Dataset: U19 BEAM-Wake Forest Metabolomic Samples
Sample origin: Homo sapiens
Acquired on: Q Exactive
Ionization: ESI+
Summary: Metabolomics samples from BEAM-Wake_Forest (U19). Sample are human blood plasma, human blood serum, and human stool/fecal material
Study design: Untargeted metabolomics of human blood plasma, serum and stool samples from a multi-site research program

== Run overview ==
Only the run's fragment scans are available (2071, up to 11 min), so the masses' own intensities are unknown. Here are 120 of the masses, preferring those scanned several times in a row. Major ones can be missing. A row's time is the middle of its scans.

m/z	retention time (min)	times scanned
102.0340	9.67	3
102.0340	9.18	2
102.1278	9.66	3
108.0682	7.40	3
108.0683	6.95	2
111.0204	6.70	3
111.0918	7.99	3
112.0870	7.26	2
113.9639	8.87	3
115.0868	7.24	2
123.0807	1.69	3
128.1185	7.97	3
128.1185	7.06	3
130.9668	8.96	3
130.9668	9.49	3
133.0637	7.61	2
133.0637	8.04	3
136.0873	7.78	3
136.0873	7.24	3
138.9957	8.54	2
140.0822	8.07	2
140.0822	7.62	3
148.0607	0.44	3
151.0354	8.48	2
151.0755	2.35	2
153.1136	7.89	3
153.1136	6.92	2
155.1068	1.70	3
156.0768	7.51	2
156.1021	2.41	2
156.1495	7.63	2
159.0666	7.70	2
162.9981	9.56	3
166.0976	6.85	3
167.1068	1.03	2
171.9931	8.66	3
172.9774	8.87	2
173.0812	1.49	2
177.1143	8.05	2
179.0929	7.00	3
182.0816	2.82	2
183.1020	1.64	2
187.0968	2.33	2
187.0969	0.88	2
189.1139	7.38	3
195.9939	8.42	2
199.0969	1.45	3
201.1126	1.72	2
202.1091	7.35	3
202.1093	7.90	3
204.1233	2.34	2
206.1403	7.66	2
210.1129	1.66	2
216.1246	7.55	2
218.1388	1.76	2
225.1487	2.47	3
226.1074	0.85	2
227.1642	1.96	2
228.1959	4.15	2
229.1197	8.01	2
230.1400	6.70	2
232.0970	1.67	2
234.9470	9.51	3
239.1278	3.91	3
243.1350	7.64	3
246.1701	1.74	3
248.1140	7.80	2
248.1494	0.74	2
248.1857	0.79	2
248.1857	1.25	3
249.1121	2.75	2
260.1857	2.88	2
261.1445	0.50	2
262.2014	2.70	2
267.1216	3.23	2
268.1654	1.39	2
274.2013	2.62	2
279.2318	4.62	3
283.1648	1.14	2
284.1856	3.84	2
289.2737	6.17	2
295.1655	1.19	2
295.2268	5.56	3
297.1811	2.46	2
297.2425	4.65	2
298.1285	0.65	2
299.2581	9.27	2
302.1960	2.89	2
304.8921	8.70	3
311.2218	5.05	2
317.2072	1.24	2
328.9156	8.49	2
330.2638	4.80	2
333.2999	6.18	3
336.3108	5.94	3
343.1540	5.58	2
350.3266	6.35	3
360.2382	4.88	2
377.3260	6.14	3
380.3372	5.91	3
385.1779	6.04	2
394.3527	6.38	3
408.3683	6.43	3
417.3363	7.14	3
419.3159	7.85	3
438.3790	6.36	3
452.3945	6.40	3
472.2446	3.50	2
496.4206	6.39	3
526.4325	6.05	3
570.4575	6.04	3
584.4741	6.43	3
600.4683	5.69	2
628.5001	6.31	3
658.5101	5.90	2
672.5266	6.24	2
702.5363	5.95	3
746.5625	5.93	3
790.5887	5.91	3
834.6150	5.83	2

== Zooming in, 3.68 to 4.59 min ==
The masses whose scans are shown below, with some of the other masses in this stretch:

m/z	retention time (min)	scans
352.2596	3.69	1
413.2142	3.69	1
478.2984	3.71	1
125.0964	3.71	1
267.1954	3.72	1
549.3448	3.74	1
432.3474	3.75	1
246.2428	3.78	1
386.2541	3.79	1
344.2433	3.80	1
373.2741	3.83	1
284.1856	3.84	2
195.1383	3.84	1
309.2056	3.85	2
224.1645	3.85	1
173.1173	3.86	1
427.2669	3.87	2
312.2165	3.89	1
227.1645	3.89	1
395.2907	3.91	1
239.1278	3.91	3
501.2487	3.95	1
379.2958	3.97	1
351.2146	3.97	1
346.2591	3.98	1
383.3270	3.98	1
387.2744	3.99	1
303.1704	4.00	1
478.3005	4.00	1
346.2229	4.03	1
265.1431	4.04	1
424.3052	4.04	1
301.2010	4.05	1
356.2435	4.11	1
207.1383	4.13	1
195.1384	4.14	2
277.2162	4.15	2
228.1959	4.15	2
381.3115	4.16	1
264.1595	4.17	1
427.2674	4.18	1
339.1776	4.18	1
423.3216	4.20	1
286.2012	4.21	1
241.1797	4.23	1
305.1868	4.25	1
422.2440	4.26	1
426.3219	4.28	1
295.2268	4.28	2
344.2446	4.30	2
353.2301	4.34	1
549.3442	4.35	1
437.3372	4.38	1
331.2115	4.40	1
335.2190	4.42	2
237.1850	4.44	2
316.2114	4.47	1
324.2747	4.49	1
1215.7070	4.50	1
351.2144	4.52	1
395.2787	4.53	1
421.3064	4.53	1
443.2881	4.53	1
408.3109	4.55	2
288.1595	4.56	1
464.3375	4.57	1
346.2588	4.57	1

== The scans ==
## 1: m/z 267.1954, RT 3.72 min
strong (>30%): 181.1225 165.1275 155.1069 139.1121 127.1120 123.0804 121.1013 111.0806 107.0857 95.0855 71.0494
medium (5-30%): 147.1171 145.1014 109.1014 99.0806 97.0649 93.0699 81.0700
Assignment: Ion formula C16H27O3+; adduct and structure open.
Peak formulas, by exact mass:
  71.0494: C4H7O+ loss of C12H20O2
  81.0700: C6H9+ loss of C10H18O3
  93.0699: C7H9+ loss of C9H18O3
  95.0855: C7H11+ loss of C9H16O3
  97.0649: C6H9O+ loss of C10H18O2
  99.0806: C6H11O+ loss of C10H16O2
  107.0857: C8H11+ loss of C8H16O3
  109.1014: C8H13+ loss of C8H14O3
  111.0806: C7H11O+ loss of C9H16O2
  121.1013: C9H13+ loss of C7H14O3
  123.0804: C8H11O+ loss of C8H16O2
  127.1120: C8H15O+ loss of C8H12O2
  139.1121: C9H15O+ loss of C7H12O2
  145.1014: C11H13+
  147.1171: C11H15+ loss of C5H12O3
  155.1069: C9H15O2+ loss of C7H12O
  165.1275: C11H17O+ loss of C5H10O2
  181.1225: C11H17O2+ loss of C5H10O

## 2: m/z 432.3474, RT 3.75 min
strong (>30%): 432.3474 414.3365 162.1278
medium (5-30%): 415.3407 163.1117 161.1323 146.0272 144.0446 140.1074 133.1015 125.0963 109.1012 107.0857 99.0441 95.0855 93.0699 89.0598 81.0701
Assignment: C27H46NO3+; most likely C27H45NO3 as [M+H]+. No structure assigned. Class: Steroids and steroid derivatives.
Peak formulas, by exact mass:
  81.0701: C6H9+
  93.0699: C7H9+
  95.0855: C7H11+
  99.0441: C5H7O2+
  107.0857: C8H11+
  109.1012: C8H13+
  125.0963: C8H13O+
  133.1015: C10H13+
  140.1074: C8H14NO+
  144.0446: C9H6NO+
  161.1323: C12H17+
  162.1278: C11H16N+
  163.1117: C11H15O+
  414.3365: C27H44NO2+ loss of H2O
  432.3474: C27H46NO3+ (precursor)

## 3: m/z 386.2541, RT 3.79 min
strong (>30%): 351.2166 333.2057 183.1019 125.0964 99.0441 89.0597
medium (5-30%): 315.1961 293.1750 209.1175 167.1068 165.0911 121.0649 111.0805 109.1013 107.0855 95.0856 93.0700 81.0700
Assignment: Ion formula C20H36NO6+; adduct and structure open.
Peak formulas, by exact mass:
  81.0700: C6H9+
  89.0597: C4H9O2+
  93.0700: C7H9+
  95.0856: C7H11+
  99.0441: C5H7O2+
  107.0855: C8H11+
  109.1013: C8H13+
  111.0805: C7H11O+
  121.0649: C8H9O+
  125.0964: C8H13O+
  165.0911: C10H13O2+
  167.1068: C10H15O2+
  183.1019: C10H15O3+
  209.1175: C12H17O3+ loss of C8H19NO3
  293.1750: C17H25O4+
  315.1961: C20H27O3+
  333.2057: C20H29O4+ loss of 2 H2O + NH3
  351.2166: C20H31O5+ loss of H2O + NH3

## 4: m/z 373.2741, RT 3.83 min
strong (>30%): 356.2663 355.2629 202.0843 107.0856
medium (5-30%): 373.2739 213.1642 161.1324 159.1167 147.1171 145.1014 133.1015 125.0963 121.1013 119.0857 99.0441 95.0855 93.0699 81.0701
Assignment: Ion formula C24H37O3+; adduct and structure open. Class: Steroids and steroid derivatives.
Peak formulas, by exact mass:
  81.0701: C6H9+
  93.0699: C7H9+
  95.0855: C7H11+
  99.0441: C5H7O2+
  107.0856: C8H11+
  119.0857: C9H11+
  121.1013: C9H13+
  125.0963: C8H13O+
  133.1015: C10H13+
  145.1014: C11H13+
  147.1171: C11H15+
  159.1167: C12H15+
  161.1324: C12H17+
  213.1642: C16H21+ loss of C8H16O3
  355.2629: C24H35O2+ loss of H2O
  373.2739: C24H37O3+ (precursor)

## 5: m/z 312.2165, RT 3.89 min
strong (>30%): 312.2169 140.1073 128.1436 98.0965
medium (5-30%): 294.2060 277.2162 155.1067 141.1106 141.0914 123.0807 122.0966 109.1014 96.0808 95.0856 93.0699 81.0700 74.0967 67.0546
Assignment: Best formula C17H29NO4 as [M+H]+; not identified further.
Peak formulas, by exact mass:
  67.0546: C5H7+
  74.0967: C4H12N+
  81.0700: C6H9+
  93.0699: C7H9+
  95.0856: C7H11+
  96.0808: C6H10N+
  98.0965: C6H12N+
  109.1014: C8H13+
  122.0966: C8H12N+ loss of C9H18O4
  123.0807: C8H11O+ loss of C9H19NO3
  128.1436: C8H18N+ loss of C9H12O4
  140.1073: C8H14NO+ loss of C9H16O3
  141.0914: C8H13O2+ loss of C9H17NO2
  155.1067: C9H15O2+ loss of C8H15NO2
  294.2060: C17H28NO3+ loss of H2O
  312.2169: C17H30NO4+ (precursor)

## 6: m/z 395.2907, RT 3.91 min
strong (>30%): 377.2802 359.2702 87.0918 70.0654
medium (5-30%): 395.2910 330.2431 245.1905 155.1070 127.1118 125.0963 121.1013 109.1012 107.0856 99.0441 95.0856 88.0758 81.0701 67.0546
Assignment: Ion formula C22H39N2O4+; adduct and structure open.
Peak formulas, by exact mass:
  67.0546: C5H7+
  70.0654: C4H8N+
  81.0701: C6H9+
  87.0918: C4H11N2+
  88.0758: C4H10NO+
  95.0856: C7H11+
  99.0441: C5H7O2+
  107.0856: C8H11+
  109.1012: C8H13+
  121.1013: C9H13+
  125.0963: C8H13O+
  127.1118: C8H15O+
  155.1070: C9H15O2+
  245.1905: C17H25O+ loss of C5H14N2O3
  330.2431: C21H32NO2+
  359.2702: C22H35N2O2+ loss of 2 H2O
  377.2802: C22H37N2O3+ loss of H2O
  395.2910: C22H39N2O4+ (precursor)

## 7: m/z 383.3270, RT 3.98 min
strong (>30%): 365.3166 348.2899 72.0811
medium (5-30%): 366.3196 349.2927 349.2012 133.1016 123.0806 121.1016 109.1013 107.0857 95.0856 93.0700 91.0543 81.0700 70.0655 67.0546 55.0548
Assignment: C22H43N2O3+; most likely C22H42N2O3 as [M+H]+. No structure assigned.
Peak formulas, by exact mass:
  55.0548: C4H7+
  67.0546: C5H7+
  70.0655: C4H8N+
  72.0811: C4H10N+
  81.0700: C6H9+
  91.0543: C7H7+
  93.0700: C7H9+
  95.0856: C7H11+
  107.0857: C8H11+
  109.1013: C8H13+
  121.1016: C9H13+
  123.0806: C8H11O+
  133.1016: C10H13+
  348.2899: C22H38NO2+ loss of H2O + NH3
  365.3166: C22H41N2O2+ loss of H2O

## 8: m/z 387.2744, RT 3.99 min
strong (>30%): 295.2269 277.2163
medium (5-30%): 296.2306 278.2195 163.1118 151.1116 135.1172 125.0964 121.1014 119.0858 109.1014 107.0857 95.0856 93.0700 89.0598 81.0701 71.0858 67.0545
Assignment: C21H39O6+; most likely C21H38O6 as [M+H]+. No structure assigned.
Peak formulas, by exact mass:
  67.0545: C5H7+
  71.0858: C5H11+
  81.0701: C6H9+
  93.0700: C7H9+
  95.0856: C7H11+
  107.0857: C8H11+
  109.1014: C8H13+
  119.0858: C9H11+
  121.1014: C9H13+
  125.0964: C8H13O+
  135.1172: C10H15+
  151.1116: C10H15O+
  163.1118: C11H15O+
  277.2163: C18H29O2+
  295.2269: C18H31O3+ loss of C3H8O3

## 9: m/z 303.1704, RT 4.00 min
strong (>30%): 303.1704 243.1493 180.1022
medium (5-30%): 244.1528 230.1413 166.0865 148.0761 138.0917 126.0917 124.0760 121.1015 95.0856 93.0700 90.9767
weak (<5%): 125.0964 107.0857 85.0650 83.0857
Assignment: Ion formula C17H23N2O3+; adduct and structure open.
Peak formulas, by exact mass:
  83.0857: C6H11+
  85.0650: C5H9O+
  93.0700: C7H9+
  95.0856: C7H11+
  107.0857: C8H11+ loss of C9H12N2O3
  121.1015: C9H13+ loss of C8H10N2O3
  124.0760: C7H10NO+ loss of C10H13NO2
  125.0964: C8H13O+ loss of C9H10N2O2
  126.0917: C7H12NO+ loss of C10H11NO2
  138.0917: C8H12NO+ loss of C9H11NO2
  148.0761: C9H10NO+ loss of C8H13NO2
  166.0865: C9H12NO2+ loss of C8H11NO
  180.1022: C10H14NO2+ loss of C7H9NO
  243.1493: C15H19N2O+ loss of C2H4O2
  303.1704: C17H23N2O3+ (precursor)

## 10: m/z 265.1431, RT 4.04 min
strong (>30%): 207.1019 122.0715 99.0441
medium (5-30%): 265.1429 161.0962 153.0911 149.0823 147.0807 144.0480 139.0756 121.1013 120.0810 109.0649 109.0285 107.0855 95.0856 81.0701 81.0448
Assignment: Ion formula probably C15H21O4+.

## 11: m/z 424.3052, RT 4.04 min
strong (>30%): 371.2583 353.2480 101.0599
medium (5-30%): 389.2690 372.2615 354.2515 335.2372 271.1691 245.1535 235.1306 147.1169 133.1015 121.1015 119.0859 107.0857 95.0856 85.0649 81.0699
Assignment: C24H42NO5+; most likely C24H38O5 as [M+NH4]+. No structure assigned. Class: Steroids and steroid derivatives.
Peak formulas, by exact mass:
  81.0699: C6H9+
  85.0649: C5H9O+
  95.0856: C7H11+
  101.0599: C5H9O2+
  107.0857: C8H11+
  119.0859: C9H11+
  121.1015: C9H13+
  133.1015: C10H13+
  147.1169: C11H15+
  335.2372: C24H31O+
  353.2480: C24H33O2+
  371.2583: C24H35O3+ loss of 2 H2O + NH3
  389.2690: C24H37O4+ loss of H2O + NH3

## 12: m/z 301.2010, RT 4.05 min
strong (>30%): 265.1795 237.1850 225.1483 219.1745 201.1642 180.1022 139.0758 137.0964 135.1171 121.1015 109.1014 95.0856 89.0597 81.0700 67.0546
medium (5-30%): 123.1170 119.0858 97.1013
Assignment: C16H29O5+; most likely C16H28O5 as [M+H]+. No structure assigned.
Peak formulas, by exact mass:
  67.0546: C5H7+
  81.0700: C6H9+
  89.0597: C4H9O2+
  95.0856: C7H11+
  97.1013: C7H13+
  109.1014: C8H13+ loss of C8H16O5
  119.0858: C9H11+
  121.1015: C9H13+ loss of C7H16O5
  123.1170: C9H15+ loss of C7H14O5
  135.1171: C10H15+ loss of C6H14O5
  137.0964: C9H13O+ loss of C7H16O4
  139.0758: C8H11O2+ loss of C8H18O3
  201.1642: C15H21+
  219.1745: C15H23O+
  225.1483: C13H21O3+ loss of C3H8O2
  237.1850: C15H25O2+ loss of CH2O2 + H2O
  265.1795: C16H25O3+ loss of 2 H2O
Chance of each structure for C16H28O5 [M+H]+:
  O=C(O)CCCCCCCC(=O)CCCCCCC(=O)O (in silico) 0.11
  not listed 0.89

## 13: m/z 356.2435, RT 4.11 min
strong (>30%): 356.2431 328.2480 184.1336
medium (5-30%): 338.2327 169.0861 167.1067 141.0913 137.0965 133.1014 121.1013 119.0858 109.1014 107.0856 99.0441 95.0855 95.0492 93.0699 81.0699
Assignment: Ion formula C19H34NO5+; adduct and structure open.
Peak formulas, by exact mass:
  81.0699: C6H9+
  93.0699: C7H9+
  95.0492: C6H7O+
  95.0855: C7H11+
  99.0441: C5H7O2+
  107.0856: C8H11+
  109.1014: C8H13+
  119.0858: C9H11+
  121.1013: C9H13+
  133.1014: C10H13+
  137.0965: C9H13O+
  141.0913: C8H13O2+
  167.1067: C10H15O2+ loss of C9H19NO3
  169.0861: C9H13O3+ loss of C10H21NO2
  184.1336: C10H18NO2+ loss of C9H16O3
  328.2480: C18H34NO4+ loss of CO
  338.2327: C19H32NO4+ loss of H2O
  356.2431: C19H34NO5+ (precursor)

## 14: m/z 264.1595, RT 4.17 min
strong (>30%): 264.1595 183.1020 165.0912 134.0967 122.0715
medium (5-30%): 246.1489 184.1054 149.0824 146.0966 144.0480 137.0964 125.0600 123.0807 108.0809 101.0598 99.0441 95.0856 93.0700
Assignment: C15H22NO3+; most likely C15H21NO3 as [M+H]+. No structure assigned.
Peak formulas, by exact mass:
  93.0700: C7H9+ loss of C8H13NO3
  95.0856: C7H11+ loss of C8H11NO3
  99.0441: C5H7O2+ loss of C10H15NO
  101.0598: C5H9O2+ loss of C10H13NO
  108.0809: C7H10N+ loss of C8H12O3
  123.0807: C8H11O+ loss of C7H11NO2
  125.0600: C7H9O2+ loss of C8H13NO
  134.0967: C9H12N+ loss of C6H10O3
  137.0964: C9H13O+ loss of C6H9NO2
  146.0966: C10H12N+ loss of C5H10O3
  165.0912: C10H13O2+ loss of C5H9NO
  183.1020: C10H15O3+ loss of C5H7N
  246.1489: C15H20NO2+ loss of H2O
  264.1595: C15H22NO3+ (precursor)

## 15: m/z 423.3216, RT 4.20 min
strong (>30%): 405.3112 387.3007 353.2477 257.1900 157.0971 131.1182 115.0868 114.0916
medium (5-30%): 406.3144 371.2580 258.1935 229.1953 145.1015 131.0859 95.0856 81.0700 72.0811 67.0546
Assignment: C24H43N2O4+; most likely C24H42N2O4 as [M+H]+. No structure assigned.
Peak formulas, by exact mass:
  67.0546: C5H7+
  72.0811: C4H10N+
  81.0700: C6H9+
  95.0856: C7H11+
  114.0916: C6H12NO+
  115.0868: C5H11N2O+
  131.0859: C10H11+
  131.1182: C6H15N2O+
  145.1015: C11H13+
  157.0971: C7H13N2O2+
  229.1953: C17H25+ loss of C7H18N2O4
  387.3007: C24H39N2O2+ loss of 2 H2O
  405.3112: C24H41N2O3+ loss of H2O

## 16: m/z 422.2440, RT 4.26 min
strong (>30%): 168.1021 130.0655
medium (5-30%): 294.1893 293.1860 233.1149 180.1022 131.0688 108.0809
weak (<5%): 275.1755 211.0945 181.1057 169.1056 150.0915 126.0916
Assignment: C25H32N3O3+; most likely C25H31N3O3 as [M+H]+. No structure assigned.
Peak formulas, by exact mass:
  108.0809: C7H10N+
  130.0655: C9H8N+
  168.1021: C9H14NO2+
  180.1022: C10H14NO2+
  275.1755: C16H23N2O2+ loss of C9H9NO
  293.1860: C16H25N2O3+ loss of C9H7N

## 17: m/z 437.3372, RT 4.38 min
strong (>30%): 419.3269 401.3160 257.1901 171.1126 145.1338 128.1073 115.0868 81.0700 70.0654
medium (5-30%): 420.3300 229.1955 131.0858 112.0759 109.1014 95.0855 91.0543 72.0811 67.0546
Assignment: C25H45N2O4+; most likely C25H44N2O4 as [M+H]+. No structure assigned.
Peak formulas, by exact mass:
  67.0546: C5H7+
  70.0654: C4H8N+
  72.0811: C4H10N+
  81.0700: C6H9+
  91.0543: C7H7+
  95.0855: C7H11+
  109.1014: C8H13+
  112.0759: C6H10NO+
  115.0868: C5H11N2O+
  128.1073: C7H14NO+
  131.0858: C10H11+
  145.1338: C7H17N2O+
  171.1126: C8H15N2O2+
  229.1955: C17H25+
  401.3160: C25H41N2O2+ loss of 2 H2O
  419.3269: C25H43N2O3+ loss of H2O

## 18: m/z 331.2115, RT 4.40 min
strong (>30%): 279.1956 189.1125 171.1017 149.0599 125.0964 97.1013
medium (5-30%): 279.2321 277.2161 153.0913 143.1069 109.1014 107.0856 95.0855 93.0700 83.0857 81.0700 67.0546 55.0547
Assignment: C17H31O6+; most likely C17H30O6 as [M+H]+. No structure assigned.
Peak formulas, by exact mass:
  55.0547: C4H7+
  67.0546: C5H7+
  81.0700: C6H9+
  83.0857: C6H11+
  93.0700: C7H9+
  95.0855: C7H11+
  97.1013: C7H13+
  107.0856: C8H11+
  109.1014: C8H13+
  125.0964: C8H13O+
  143.1069: C8H15O2+ loss of C9H16O4
  149.0599: C9H9O2+
  153.0913: C9H13O2+ loss of C8H18O4
  171.1017: C9H15O3+ loss of C8H16O3
  189.1125: C9H17O4+ loss of C8H14O2
Chance of each structure for C17H30O6 [M+H]+:
  O=C(O)CCCCCCCOC(=O)CCCCCCCC(=O)O (in silico) 0.10
  not listed 0.90

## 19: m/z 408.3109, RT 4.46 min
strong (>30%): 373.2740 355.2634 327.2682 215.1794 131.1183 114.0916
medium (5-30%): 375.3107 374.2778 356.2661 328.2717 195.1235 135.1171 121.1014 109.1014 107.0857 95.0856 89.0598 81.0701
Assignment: Ion formula C24H42NO4+; adduct and structure open. Class: Steroids and steroid derivatives.
Peak formulas, by exact mass:
  81.0701: C6H9+
  95.0856: C7H11+
  107.0857: C8H11+
  109.1014: C8H13+
  121.1014: C9H13+
  135.1171: C10H15+
  215.1794: C16H23+ loss of C8H19NO4
  327.2682: C23H35O+
  355.2634: C24H35O2+ loss of 2 H2O + NH3
  373.2740: C24H37O3+ loss of H2O + NH3

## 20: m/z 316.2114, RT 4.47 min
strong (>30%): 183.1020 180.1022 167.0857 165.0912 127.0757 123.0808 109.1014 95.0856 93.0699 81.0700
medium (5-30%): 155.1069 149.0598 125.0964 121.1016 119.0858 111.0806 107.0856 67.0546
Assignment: Ion formula probably C16H30NO5+.
Peak formulas, by exact mass:
  67.0546: C5H7+
  81.0700: C6H9+
  93.0699: C7H9+
  95.0856: C7H11+
  107.0856: C8H11+
  109.1014: C8H13+
  111.0806: C7H11O+
  119.0858: C9H11+
  121.1016: C9H13+ loss of C7H17NO5
  123.0808: C8H11O+ loss of C8H19NO4
  125.0964: C8H13O+ loss of C8H17NO4
  127.0757: C7H11O2+ loss of C9H19NO3
  149.0598: C9H9O2+
  155.1069: C9H15O2+ loss of C7H15NO3
  165.0912: C10H13O2+
  167.0857: C13H11+
  183.1020: C10H15O3+ loss of C6H15NO2

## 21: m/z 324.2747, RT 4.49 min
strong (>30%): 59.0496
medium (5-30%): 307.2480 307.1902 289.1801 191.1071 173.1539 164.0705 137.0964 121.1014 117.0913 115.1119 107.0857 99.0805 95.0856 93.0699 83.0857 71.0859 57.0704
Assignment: C16H38NO5+; most likely C16H34O5 as [M+NH4]+. No structure assigned. Class: Organooxygen compounds.
Peak formulas, by exact mass:
  57.0704: C4H9+
  59.0496: C3H7O+
  71.0859: C5H11+
  83.0857: C6H11+
  93.0699: C7H9+
  95.0856: C7H11+
  99.0805: C6H11O+
  107.0857: C8H11+
  115.1119: C7H15O+
  117.0913: C6H13O2+
  121.1014: C9H13+
  137.0964: C9H13O+
  173.1539: C10H21O2+
  307.2480: C16H35O5+ loss of NH3

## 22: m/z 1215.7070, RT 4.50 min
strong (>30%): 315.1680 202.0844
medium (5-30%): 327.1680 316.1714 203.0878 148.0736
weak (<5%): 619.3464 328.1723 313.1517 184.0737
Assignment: Ion formula probably C66H96N8NaO12+. Class: Tetrapyrroles and derivatives.
Peak formulas, by exact mass:
  148.0736: C7H11NNaO+

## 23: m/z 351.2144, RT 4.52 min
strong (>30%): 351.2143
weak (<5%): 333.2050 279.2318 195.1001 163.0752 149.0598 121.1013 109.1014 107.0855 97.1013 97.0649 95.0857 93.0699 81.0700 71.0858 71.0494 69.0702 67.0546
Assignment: C18H32NaO5+; most likely C18H32O5 as [M+Na]+. No structure assigned.
Peak formulas, by exact mass:
  67.0546: C5H7+
  69.0702: C5H9+
  71.0494: C4H7O+
  71.0858: C5H11+
  81.0700: C6H9+
  93.0699: C7H9+
  95.0857: C7H11+
  97.0649: C6H9O+
  97.1013: C7H13+
  107.0855: C8H11+
  109.1014: C8H13+
  121.1013: C9H13+
  149.0598: C9H9O2+
  163.0752: C10H11O2+
  195.1001: C9H16NaO3+ loss of C9H16O2
  333.2050: C18H30NaO4+ loss of H2O
  351.2143: C18H32NaO5+ (precursor)

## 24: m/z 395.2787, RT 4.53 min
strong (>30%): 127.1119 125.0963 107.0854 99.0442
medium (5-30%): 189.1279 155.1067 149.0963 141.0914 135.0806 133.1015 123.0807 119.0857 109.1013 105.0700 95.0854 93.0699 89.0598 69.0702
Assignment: Ion formula C23H39O5+; adduct and structure open. This scan alone may not settle the call.
Peak formulas, by exact mass:
  69.0702: C5H9+
  93.0699: C7H9+
  95.0854: C7H11+
  99.0442: C5H7O2+
  105.0700: C8H9+
  107.0854: C8H11+
  109.1013: C8H13+
  119.0857: C9H11+
  123.0807: C8H11O+
  125.0963: C8H13O+
  127.1119: C8H15O+
  133.1015: C10H13+
  135.0806: C9H11O+
  141.0914: C8H13O2+
  149.0963: C10H13O+
  155.1067: C9H15O2+
  189.1279: C13H17O+

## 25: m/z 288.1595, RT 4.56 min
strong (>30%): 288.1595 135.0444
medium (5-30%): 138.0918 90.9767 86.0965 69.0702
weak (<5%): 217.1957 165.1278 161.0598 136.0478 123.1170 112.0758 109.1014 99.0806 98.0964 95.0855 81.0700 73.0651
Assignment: [M+H]+ of C17H21NO3. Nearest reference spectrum Piperanine, O=C(C=CCCc1ccc2c(c1)OCO2)N1CCCCC1; the fit is partial, so an isomer is as likely. Compound class: Benzodioxoles.
Peak formulas, by exact mass:
  69.0702: C5H9+
  86.0965: C5H12N+
  98.0964: C6H12N+ loss of C11H10O3
  112.0758: C6H10NO+ loss of C11H12O2
  135.0444: C8H7O2+ loss of C9H15NO
  138.0918: C8H12NO+ loss of C9H10O2
  161.0598: C10H9O2+ loss of C7H13NO
  288.1595: C17H22NO3+ (precursor)

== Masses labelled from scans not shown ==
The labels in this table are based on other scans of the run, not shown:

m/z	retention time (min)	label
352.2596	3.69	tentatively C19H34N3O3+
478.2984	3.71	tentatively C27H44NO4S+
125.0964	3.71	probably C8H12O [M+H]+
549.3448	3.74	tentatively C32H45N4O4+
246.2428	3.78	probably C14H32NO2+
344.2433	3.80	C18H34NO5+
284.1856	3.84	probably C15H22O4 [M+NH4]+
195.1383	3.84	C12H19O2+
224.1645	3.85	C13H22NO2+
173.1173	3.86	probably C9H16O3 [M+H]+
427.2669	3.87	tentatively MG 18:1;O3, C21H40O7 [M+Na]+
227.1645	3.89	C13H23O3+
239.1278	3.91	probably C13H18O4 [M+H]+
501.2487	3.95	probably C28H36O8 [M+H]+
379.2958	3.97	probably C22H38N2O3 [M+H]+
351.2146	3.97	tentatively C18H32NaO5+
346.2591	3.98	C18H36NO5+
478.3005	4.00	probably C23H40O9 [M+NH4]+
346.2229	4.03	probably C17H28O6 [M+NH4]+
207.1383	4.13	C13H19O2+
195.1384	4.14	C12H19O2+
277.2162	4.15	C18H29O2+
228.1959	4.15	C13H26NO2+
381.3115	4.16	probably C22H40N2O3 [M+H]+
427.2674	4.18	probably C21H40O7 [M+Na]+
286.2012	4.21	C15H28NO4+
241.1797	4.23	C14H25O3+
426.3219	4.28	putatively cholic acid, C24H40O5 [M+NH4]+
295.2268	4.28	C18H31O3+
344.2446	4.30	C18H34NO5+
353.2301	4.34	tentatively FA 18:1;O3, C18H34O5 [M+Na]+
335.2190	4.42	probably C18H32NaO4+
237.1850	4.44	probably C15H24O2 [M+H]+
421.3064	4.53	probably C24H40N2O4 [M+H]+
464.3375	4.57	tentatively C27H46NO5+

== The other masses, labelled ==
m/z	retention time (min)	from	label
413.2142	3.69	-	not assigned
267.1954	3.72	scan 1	C16H27O3+
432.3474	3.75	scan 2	probably C27H45NO3 [M+H]+
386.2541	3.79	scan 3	C20H36NO6+
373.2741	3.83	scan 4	C24H37O3+
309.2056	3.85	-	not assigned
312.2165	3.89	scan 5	probably C17H29NO4 [M+H]+
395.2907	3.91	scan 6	C22H39N2O4+
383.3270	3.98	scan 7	probably C22H42N2O3 [M+H]+
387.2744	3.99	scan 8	probably C21H38O6 [M+H]+
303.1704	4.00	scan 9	C17H23N2O3+
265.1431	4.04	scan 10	tentatively C15H21O4+
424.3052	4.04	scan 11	probably C24H38O5 [M+NH4]+
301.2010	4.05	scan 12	probably C16H28O5 [M+H]+
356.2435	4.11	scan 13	C19H34NO5+
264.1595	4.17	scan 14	probably C15H21NO3 [M+H]+
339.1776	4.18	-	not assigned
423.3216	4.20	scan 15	probably C24H42N2O4 [M+H]+
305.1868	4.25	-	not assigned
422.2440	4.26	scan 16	probably C25H31N3O3 [M+H]+
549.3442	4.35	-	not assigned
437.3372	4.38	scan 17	probably C25H44N2O4 [M+H]+
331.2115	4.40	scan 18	probably C17H30O6 [M+H]+
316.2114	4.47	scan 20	tentatively C16H30NO5+
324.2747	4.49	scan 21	probably C16H34O5 [M+NH4]+
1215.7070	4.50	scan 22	tentatively C66H96N8NaO12+
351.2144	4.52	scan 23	probably C18H32O5 [M+Na]+
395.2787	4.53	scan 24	probably C23H39O5+
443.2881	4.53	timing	probably [M+Na]+ of the molecule that gives 421.3064 (C24H40N2O4)
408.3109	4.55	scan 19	C24H42NO4+
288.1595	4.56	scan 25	tentatively Piperanine or an isomer, C17H21NO3 [M+H]+
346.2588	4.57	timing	probably [M+NH4]+ of the molecule that gives 351.2144 (C18H32O5)

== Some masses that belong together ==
- At 4.52 min, 2 masses probably come from one molecule, C18H32O5: 351.2144 [M+Na]+ and 346.2588 [M+NH4]+.
- At 4.53 min, 2 masses probably come from one molecule, C24H40N2O4: 421.3064 [M+H]+ and 443.2881 [M+Na]+.